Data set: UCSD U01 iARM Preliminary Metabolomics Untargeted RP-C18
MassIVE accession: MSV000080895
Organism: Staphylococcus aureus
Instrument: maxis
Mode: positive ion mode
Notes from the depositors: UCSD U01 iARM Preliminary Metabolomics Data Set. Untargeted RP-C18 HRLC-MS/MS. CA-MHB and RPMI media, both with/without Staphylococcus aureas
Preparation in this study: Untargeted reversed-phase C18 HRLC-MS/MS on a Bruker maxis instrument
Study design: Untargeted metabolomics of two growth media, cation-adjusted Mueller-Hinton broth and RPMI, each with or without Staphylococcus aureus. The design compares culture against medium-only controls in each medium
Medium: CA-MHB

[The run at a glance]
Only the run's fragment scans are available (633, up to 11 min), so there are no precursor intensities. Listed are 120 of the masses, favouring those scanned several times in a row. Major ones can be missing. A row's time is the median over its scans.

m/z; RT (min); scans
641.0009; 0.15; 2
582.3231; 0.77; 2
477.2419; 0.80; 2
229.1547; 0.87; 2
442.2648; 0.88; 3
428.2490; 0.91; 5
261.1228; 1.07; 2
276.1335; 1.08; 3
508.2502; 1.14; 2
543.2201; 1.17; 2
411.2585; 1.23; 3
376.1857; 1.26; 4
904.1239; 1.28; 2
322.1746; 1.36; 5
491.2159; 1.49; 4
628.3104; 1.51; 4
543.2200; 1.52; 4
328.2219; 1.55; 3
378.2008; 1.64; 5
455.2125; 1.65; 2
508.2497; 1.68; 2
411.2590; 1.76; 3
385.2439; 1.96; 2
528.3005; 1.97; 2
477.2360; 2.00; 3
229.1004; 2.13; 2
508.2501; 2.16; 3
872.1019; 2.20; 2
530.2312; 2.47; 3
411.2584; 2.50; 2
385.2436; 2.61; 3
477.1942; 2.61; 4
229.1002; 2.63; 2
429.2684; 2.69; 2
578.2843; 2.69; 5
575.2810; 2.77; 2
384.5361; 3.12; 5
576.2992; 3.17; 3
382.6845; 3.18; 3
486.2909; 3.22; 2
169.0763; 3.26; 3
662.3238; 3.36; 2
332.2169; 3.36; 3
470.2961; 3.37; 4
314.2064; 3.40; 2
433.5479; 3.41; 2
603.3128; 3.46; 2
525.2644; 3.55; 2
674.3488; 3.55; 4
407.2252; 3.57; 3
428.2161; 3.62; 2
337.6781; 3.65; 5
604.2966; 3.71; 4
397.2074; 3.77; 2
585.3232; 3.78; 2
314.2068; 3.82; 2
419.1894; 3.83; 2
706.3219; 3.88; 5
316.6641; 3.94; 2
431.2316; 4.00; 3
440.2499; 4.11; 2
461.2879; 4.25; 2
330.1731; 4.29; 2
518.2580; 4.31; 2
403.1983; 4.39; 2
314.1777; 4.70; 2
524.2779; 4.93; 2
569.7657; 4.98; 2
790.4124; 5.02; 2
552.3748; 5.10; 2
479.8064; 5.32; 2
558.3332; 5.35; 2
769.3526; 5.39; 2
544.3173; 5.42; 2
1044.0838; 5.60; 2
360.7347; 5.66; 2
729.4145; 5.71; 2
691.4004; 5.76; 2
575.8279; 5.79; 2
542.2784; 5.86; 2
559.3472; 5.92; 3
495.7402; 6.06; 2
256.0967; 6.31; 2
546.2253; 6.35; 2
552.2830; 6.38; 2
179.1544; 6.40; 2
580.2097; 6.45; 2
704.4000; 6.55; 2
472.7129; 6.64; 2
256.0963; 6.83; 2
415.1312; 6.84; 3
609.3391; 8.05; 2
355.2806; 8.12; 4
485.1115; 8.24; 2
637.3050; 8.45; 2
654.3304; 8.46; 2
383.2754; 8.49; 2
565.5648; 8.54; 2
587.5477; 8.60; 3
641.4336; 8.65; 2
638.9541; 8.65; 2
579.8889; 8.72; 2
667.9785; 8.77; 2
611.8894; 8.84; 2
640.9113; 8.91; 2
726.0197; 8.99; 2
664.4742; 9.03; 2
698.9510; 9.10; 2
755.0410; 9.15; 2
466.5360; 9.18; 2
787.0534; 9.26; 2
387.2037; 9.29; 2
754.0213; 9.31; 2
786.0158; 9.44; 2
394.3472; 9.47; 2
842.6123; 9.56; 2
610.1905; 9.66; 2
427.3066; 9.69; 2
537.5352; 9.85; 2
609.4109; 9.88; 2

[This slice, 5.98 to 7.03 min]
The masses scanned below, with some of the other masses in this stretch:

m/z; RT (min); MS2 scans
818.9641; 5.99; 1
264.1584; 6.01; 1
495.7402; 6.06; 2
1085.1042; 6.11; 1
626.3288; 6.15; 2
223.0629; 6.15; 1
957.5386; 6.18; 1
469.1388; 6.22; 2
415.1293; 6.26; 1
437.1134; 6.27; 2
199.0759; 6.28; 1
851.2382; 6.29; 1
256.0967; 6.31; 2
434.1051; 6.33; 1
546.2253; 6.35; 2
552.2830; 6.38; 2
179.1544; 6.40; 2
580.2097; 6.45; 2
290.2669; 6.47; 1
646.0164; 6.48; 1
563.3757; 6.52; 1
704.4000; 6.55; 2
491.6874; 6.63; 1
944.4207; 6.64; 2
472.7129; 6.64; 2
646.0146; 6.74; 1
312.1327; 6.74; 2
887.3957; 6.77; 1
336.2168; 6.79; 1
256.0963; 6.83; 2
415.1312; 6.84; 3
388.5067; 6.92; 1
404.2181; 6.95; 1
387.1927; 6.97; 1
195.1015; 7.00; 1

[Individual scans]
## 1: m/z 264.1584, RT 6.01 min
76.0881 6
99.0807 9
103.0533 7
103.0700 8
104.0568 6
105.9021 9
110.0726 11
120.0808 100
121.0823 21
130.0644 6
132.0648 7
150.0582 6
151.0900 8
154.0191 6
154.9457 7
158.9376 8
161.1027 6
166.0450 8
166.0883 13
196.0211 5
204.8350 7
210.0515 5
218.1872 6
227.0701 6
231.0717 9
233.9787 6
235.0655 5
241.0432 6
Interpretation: Tentatively Phe-C6:0, CCCCCC(=O)NC(Cc1ccccc1)C(=O)O or a related isomer (C15H21NO3, [M+H]+).
Candidates for C15H21NO3 [M+H]+, with the chance of each:
  Phe-C6:0, CCCCCC(=O)NC(Cc1ccccc1)C(=O)O (22%)
  2-(4-methylpentanoylamino)-3-phenylpropanoic acid, CC(C)CCC(=O)NC(Cc1ccccc1)C(=O)O (13%)
  something else (65%)
Assigned peaks:
  m/z 166.0883 C9H12NO2+ loss of C6H10O
  m/z 132.0648 C5H10NO3+
  m/z 130.0644 C9H8N+
  m/z 120.0808 C8H10N+
  m/z 103.0533 C8H7+
  m/z 99.0807 C6H11O+

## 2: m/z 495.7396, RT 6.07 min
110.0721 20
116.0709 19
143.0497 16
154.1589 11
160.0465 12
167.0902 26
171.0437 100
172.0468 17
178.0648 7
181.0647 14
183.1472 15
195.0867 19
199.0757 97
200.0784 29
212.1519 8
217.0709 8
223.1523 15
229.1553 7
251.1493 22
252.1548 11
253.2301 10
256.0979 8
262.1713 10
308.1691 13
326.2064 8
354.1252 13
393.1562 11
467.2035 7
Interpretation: Low-mass fragments fit 154.1589 C10H20N+, 116.0709 C5H10NO2+. No formula scored well. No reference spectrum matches.

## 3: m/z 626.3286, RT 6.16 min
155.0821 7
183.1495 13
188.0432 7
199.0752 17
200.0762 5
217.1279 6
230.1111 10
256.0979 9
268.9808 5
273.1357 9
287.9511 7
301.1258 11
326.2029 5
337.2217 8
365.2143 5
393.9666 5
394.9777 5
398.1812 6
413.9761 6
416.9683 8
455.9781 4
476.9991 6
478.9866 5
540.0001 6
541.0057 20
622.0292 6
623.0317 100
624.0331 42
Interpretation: Tentative composition C31H44N7O7+. Some main peaks are unassigned, so the spectrum may be mixed.

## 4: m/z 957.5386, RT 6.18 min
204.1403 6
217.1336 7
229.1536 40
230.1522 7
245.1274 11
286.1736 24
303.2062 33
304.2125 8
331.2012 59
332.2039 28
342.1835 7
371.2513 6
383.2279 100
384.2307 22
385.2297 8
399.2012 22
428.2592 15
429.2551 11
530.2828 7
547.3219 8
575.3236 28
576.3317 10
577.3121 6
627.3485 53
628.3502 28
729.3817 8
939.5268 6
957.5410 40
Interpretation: Ion C51H73N8O10+, likely [M+H]+ of C51H72N8O10; structure open. A better scan would help confirm this.
Assigned peaks:
  m/z 957.5410 precursor
  m/z 939.5268 C51H71N8O9+ loss of H2O
  m/z 286.1736 C8H24N5O6+
  m/z 217.1336 C13H17N2O+
  m/z 204.1403 C13H18NO+

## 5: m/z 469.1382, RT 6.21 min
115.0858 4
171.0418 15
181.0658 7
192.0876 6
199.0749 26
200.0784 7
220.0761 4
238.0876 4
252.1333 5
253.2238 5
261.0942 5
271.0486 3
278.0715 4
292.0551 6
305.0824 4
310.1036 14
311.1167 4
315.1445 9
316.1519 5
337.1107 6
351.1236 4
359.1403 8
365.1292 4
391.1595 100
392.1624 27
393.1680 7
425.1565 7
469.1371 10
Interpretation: Tentative composition C22H26N2NaO6S+. Another ion of the same compound would help confirm this.

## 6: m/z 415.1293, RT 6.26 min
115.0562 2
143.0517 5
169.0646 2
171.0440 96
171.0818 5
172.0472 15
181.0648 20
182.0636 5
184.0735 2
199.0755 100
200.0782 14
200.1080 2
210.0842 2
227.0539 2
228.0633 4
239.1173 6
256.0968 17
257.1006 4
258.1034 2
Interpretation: Level 2: nafcillin | C21H22N2O5S | [M+H]+ | CCOc1ccc2ccccc2c1C(=O)NC1C(=O)N2C1SC(C)(C)C2C(=O)O.
Assigned peaks:
  m/z 256.0968 C15H14NO3+
  m/z 239.1173 C15H15N2O+
  m/z 182.0636 C9H12NOS+
  m/z 143.0517 C7H11OS+

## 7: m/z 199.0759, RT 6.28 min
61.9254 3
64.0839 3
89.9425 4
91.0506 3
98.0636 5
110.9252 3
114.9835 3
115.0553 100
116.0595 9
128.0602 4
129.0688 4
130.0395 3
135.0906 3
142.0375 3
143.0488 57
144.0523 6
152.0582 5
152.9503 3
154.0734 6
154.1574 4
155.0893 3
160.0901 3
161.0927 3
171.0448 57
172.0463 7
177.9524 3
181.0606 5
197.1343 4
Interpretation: Ion C13H11O2+, likely [M+H]+ of C13H10O2; structure open. A better scan would help confirm this.
Assigned peaks:
  m/z 171.0448 C11H7O2+ loss of C2H4
  m/z 143.0488 C10H7O+ loss of C3H4O
  m/z 115.0553 C9H7+ loss of C4H4O2

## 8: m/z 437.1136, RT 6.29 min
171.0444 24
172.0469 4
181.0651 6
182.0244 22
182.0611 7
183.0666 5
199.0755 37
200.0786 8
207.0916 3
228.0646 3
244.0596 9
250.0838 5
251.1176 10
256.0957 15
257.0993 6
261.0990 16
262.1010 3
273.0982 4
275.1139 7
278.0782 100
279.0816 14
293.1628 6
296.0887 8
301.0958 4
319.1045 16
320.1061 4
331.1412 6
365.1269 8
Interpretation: Elutes with scan 6, and together they fit one molecule, C21H22N2O5S, as [M+H]+ there and [M+Na]+ here. That would make the ion C21H22N2NaO5S+.
Assigned peaks:
  m/z 331.1412 C19H20N2NaO2+
  m/z 296.0887 C15H15NNaO4+
  m/z 278.0782 C15H13NNaO3+
  m/z 261.0990 C15H14N2NaO+
  m/z 250.0838 C14H13NNaO2+
  m/z 183.0666 C9H11O4+

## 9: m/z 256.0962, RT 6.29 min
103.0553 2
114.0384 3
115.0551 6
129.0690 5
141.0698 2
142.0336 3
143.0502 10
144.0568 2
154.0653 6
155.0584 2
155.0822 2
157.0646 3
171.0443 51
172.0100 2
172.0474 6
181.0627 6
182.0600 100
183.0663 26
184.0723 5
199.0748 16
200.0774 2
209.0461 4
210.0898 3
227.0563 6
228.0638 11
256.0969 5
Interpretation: Ion C15H14NO3+, likely [M+H]+ of C15H13NO3; structure open.
Assigned peaks:
  m/z 256.0969 precursor
  m/z 228.0638 C13H10NO3+ loss of C2H4
  m/z 199.0748 C13H11O2+ loss of C2H3NO
  m/z 182.0600 C12H8NO+ loss of C3H6O2
  m/z 171.0443 C11H7O2+ loss of C4H7NO
  m/z 154.0653 C11H8N+
  m/z 143.0502 C10H7O+
  m/z 129.0690 C10H9+
  m/z 115.0551 C9H7+

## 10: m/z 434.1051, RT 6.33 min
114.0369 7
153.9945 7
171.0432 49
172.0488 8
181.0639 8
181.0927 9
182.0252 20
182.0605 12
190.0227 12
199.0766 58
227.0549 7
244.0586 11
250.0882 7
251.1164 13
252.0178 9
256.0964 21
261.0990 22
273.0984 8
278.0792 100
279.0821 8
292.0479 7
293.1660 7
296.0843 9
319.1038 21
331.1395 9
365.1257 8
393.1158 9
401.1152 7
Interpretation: Candidate ion formulas, none certain: C22H21NNaO5S+ 0.15; C19H20N3O7S+ 0.13. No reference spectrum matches.

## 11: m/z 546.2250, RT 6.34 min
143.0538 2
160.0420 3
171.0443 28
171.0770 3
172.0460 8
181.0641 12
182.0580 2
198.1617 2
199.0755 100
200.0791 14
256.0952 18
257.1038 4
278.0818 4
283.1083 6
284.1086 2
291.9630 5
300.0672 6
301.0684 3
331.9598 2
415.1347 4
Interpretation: Tentative composition C27H36N3O7S+.
Assigned peaks:
  m/z 283.1083 C16H15N2O3+

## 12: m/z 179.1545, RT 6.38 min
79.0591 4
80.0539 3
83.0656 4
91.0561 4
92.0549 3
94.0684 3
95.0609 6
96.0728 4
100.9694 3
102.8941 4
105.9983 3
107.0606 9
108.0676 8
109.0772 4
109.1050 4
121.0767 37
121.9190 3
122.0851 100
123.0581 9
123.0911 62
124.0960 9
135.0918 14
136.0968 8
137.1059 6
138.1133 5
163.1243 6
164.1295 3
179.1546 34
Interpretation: Ion C11H19N2+, likely [M+H]+ of C11H18N2; structure open. Class: Diazines.
Candidates for C11H18N2 [M+H]+, with the chance of each:
  Cc1cnc(C)c(CCC(C)C)n1 (48%)
  3,5-dimethyl-2-(3-methylbutyl)pyrazine, Cc1cnc(CCC(C)C)c(C)n1 (12%)
  5-Isopentyl-2,3-dimethylpyrazine, Cc1ncc(CCC(C)C)nc1C (4%)
  something else (36%)
Assigned peaks:
  m/z 179.1546 precursor
  m/z 163.1243 C10H15N2+ loss of CH4
  m/z 135.0918 C8H11N2+ loss of C3H8
  m/z 123.0911 C7H11N2+ loss of C4H8
  m/z 121.0767 C7H9N2+ loss of C4H10
  m/z 107.0606 C6H7N2+ loss of C5H12
  m/z 95.0609 C5H7N2+ loss of C6H12

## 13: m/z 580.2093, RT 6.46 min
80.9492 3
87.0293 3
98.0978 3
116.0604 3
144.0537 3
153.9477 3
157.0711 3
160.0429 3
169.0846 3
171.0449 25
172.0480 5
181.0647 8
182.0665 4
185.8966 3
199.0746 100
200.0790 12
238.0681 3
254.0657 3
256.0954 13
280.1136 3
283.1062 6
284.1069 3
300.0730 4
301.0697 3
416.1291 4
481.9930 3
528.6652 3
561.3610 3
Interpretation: Tentative composition C30H34N3O7S+.
Assigned peaks:
  m/z 182.0665 C5H12NO6+

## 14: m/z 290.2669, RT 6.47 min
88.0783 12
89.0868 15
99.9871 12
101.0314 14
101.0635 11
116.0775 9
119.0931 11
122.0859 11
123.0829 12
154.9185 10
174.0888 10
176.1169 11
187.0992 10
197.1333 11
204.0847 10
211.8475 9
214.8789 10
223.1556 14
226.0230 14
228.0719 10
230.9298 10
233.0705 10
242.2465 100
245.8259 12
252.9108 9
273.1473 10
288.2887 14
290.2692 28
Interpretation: Tentative composition C16H36NO3+. A better scan would help confirm this. Some main peaks are unassigned, so the spectrum may be mixed.

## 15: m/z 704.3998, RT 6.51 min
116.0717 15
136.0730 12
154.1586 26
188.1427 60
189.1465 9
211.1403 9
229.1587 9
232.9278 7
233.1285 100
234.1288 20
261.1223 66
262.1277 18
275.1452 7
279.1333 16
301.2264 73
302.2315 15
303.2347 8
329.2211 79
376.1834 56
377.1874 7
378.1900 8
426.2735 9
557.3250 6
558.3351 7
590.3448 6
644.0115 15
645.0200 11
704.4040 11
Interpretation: Ion C39H54N5O7+, likely [M+H]+ of C39H53N5O7; structure open.
Assigned peaks:
  m/z 704.4040 precursor
  m/z 303.2347 C20H31O2+
  m/z 275.1452 C20H19O+
  m/z 234.1288 C17H16N+
  m/z 233.1285 C13H17N2O2+
  m/z 229.1587 C16H21O+
  m/z 211.1403 C6H19N4O4+
  m/z 188.1427 C13H18N+
  m/z 154.1586 C10H20N+
  m/z 136.0730 C3H10N3O3+
  m/z 116.0717 C5H10NO2+

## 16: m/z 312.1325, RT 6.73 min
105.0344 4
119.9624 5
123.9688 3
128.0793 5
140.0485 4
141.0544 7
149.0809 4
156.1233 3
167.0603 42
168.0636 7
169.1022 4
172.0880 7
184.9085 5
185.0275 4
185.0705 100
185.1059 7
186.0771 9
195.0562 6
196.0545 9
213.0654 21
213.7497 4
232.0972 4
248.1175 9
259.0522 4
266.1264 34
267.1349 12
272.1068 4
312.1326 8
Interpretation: [M+H]+ of C17H17N3O3; best candidate, uncertain: CC(C)C(NC(=O)c1cc2c(cn1)[nH]c1ccccc12)C(=O)O.
Candidates for C17H17N3O3 [M+H]+, with the chance of each:
  CC(C)C(NC(=O)c1cc2c(cn1)[nH]c1ccccc12)C(=O)O (54%)
  CC(C)C(NC(=O)c1nccc2c1[nH]c1ccccc12)C(=O)O (in silico) (5%)
  something else (41%)
Assigned peaks:
  m/z 312.1326 precursor
  m/z 248.1175 C16H14N3+ loss of CH2O2 + H2O
  m/z 213.0654 C12H9N2O2+ loss of C5H9NO
  m/z 195.0562 C12H7N2O+
  m/z 185.0705 C11H9N2O+
  m/z 172.0880 C10H10N3+
  m/z 167.0603 C11H7N2+
  m/z 141.0544 C7H9O3+
  m/z 140.0485 C10H6N+

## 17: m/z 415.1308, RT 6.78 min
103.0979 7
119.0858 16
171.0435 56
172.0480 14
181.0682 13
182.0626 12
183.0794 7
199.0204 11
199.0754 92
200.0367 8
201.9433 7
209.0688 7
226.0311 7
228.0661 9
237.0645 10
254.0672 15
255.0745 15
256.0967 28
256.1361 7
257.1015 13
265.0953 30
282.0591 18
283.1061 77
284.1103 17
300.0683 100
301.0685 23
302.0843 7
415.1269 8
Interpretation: Likely nafcillin, CCOc1ccc2ccccc2c1C(O)=NC1C(=O)N2C1SC(C)(C)C2C(=O)O or a close isomer (C21H22N2O5S, [M+H]+).
Candidates for C21H22N2O5S [M+H]+, with the chance of each:
  nafcillin, CCOc1ccc2ccccc2c1C(O)=NC1C(=O)N2C1SC(C)(C)C2C(=O)O (24%)
  CCOc1ccc2ccccc2c1NC(=O)C1C(=O)N2C1SC(C)(C)C2C(=O)O (11%)
  something else (65%)
Assigned peaks:
  m/z 283.1061 C16H15N2O3+
  m/z 256.1361 C16H18NO2+
  m/z 256.0967 C15H14NO3+
  m/z 255.0745 C14H11N2O3+
  m/z 254.0672 C15H12NOS+
  m/z 228.0661 C13H10NO3+
  m/z 181.0682 C10H13OS+
  m/z 119.0858 C9H11+

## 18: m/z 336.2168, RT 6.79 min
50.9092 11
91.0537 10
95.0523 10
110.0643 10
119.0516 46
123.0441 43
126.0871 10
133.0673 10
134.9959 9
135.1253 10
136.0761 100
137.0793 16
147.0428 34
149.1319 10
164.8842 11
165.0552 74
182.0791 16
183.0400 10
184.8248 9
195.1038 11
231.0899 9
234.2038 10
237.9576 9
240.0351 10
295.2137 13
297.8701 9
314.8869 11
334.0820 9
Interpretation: Likely C10:0 N-Acyl Tyrosine, CCCCCCCCCC(=O)NC(Cc1ccc(O)cc1)C(=O)O or a close isomer (C19H29NO4, [M+H]+). Class: Carboxylic acids and derivatives.
Candidates for C19H29NO4 [M+H]+, with the chance of each:
  C10:0 N-Acyl Tyrosine, CCCCCCCCCC(=O)NC(Cc1ccc(O)cc1)C(=O)O (35%)
  something else (65%)
Assigned peaks:
  m/z 195.1038 C11H15O3+
  m/z 165.0552 C9H9O3+
  m/z 149.1319 C11H17+
  m/z 147.0428 C9H7O2+
  m/z 136.0761 C8H10NO+
  m/z 123.0441 C7H7O2+
  m/z 91.0537 C7H7+

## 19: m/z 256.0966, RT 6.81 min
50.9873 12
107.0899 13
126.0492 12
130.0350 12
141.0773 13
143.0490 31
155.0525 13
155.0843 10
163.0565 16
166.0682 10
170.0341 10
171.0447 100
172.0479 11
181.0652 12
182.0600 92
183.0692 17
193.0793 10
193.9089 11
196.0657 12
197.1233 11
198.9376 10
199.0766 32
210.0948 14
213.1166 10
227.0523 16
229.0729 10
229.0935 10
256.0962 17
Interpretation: The ion is C15H14NO3+.
Candidates for C15H13NO3 [M+H]+, with the chance of each:
  pranoprofen, CC(C(=O)O)c1ccc2c(c1)Cc1cccnc1O2 (26%)
  10-ethylphenoxazine-4-carboxylic acid, CCN1c2ccccc2Oc2c(C(=O)O)cccc21 (3%)
  something else (71%)
Assigned peaks:
  m/z 256.0962 precursor
  m/z 199.0766 C13H11O2+ loss of C2H3NO
  m/z 182.0600 C12H8NO+ loss of C3H6O2
  m/z 181.0652 C13H9O+ loss of C2H5NO2
  m/z 171.0447 C11H7O2+ loss of C4H7NO
  m/z 163.0565 C13H7+ loss of C2H7NO3
  m/z 155.0843 C12H11+
  m/z 143.0490 C10H7O+

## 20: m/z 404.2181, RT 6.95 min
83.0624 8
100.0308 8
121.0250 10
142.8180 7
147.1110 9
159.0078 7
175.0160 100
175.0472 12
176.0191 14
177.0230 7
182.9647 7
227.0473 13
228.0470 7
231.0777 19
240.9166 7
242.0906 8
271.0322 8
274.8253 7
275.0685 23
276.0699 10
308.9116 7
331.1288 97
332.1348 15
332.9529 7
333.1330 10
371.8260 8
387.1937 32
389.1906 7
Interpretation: Tentative composition C19H35NO6P+.
Candidates for C19H31O6P [M+NH4]+, with the chance of each:
  CC(C)(C)c1ccc(OP2(=O)OCC(CO)(CO)CO2)c(C(C)(C)C)c1 (in silico) (16%)
  something else (84%)
Assigned peaks:
  m/z 387.1937 C19H32O6P+ loss of NH3
  m/z 331.1288 C15H24O6P+ loss of C4H11N
  m/z 275.0685 C11H16O6P+
  m/z 231.0777 C10H16O4P+
  m/z 175.0160 C6H8O4P+

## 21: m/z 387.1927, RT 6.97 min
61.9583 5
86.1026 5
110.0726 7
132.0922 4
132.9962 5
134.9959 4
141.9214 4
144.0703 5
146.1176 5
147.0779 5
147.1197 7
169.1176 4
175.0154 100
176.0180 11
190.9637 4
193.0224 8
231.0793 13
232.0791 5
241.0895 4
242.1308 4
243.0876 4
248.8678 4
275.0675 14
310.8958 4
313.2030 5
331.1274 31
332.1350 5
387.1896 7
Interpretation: Tentative composition C21H27N2O5+. Another ion of the same compound would help confirm this.
Assigned peaks:
  m/z 387.1896 precursor
  m/z 331.1274 C17H19N2O5+ loss of C4H8
  m/z 275.0675 C13H11N2O5+
  m/z 231.0793 C12H11N2O3+
  m/z 147.0779 C5H11N2O3+
  m/z 146.1176 C7H16NO2+

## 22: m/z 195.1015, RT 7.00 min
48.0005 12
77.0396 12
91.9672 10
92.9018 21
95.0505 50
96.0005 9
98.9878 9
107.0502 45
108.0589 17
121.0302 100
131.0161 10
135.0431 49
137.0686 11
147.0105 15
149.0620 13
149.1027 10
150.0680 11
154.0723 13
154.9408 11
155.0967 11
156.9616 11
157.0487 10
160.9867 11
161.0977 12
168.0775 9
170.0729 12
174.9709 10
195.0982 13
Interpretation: Ion C11H15O3+, likely [M+H]+ of C11H14O3; structure open.
Assigned peaks:
  m/z 149.0620 C9H9O2+ loss of C2H6O
  m/z 135.0431 C8H7O2+ loss of C3H8O
  m/z 121.0302 C7H5O2+ loss of C4H10O
  m/z 107.0502 C7H7O+ loss of C4H8O2
  m/z 95.0505 C6H7O+
  m/z 77.0396 C6H5+

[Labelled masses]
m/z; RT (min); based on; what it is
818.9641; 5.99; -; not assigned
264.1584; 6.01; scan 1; tentatively Phe-C6:0 or an isomer, C15H21NO3 [M+H]+
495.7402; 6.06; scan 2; not assigned
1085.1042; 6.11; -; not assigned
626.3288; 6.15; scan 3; tentatively C31H44N7O7+ (the spectrum may be mixed)
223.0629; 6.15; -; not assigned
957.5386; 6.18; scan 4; probably C51H72N8O10 [M+H]+
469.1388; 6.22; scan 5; tentatively C22H26N2NaO6S+
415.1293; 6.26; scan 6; putatively nafcillin, C21H22N2O5S [M+H]+
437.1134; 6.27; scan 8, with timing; probably [M+Na]+ of the molecule that gives 415.1293 (putatively nafcillin)
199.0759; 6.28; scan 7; probably C13H10O2 [M+H]+
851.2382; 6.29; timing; probably [2M+Na]+ of the molecule that gives 415.1293 (putatively nafcillin)
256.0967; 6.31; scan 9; probably C15H13NO3 [M+H]+
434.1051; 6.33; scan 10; not assigned
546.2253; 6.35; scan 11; tentatively C27H36N3O7S+
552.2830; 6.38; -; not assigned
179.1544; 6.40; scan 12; probably C11H18N2 [M+H]+
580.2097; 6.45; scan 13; tentatively C30H34N3O7S+
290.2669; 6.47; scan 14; tentatively C16H36NO3+ (the spectrum may be mixed)
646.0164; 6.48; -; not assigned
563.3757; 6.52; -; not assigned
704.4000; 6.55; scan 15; probably C39H53N5O7 [M+H]+
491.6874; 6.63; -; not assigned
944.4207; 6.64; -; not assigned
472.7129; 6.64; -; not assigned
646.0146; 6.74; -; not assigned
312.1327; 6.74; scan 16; tentatively CC(C)C(NC(=O)c1cc2c(cn1)[nH]c1ccccc12)C(=O)O, C17H17N3O3 [M+H]+
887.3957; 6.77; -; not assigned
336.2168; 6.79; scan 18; likely C10:0 N-Acyl Tyrosine or an isomer, C19H29NO4 [M+H]+
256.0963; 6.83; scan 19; C15H14NO3+
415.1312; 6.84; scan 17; likely nafcillin or an isomer, C21H22N2O5S [M+H]+
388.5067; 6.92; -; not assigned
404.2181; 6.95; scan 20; tentatively C19H35NO6P+
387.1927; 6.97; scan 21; tentatively C21H27N2O5+
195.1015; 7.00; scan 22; probably C11H14O3 [M+H]+

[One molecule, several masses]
- At 6.26 min, 3 masses probably come from one molecule, putatively nafcillin (C21H22N2O5S): 415.1293 [M+H]+, 437.1134 [M+Na]+ and 851.2382 [2M+Na]+.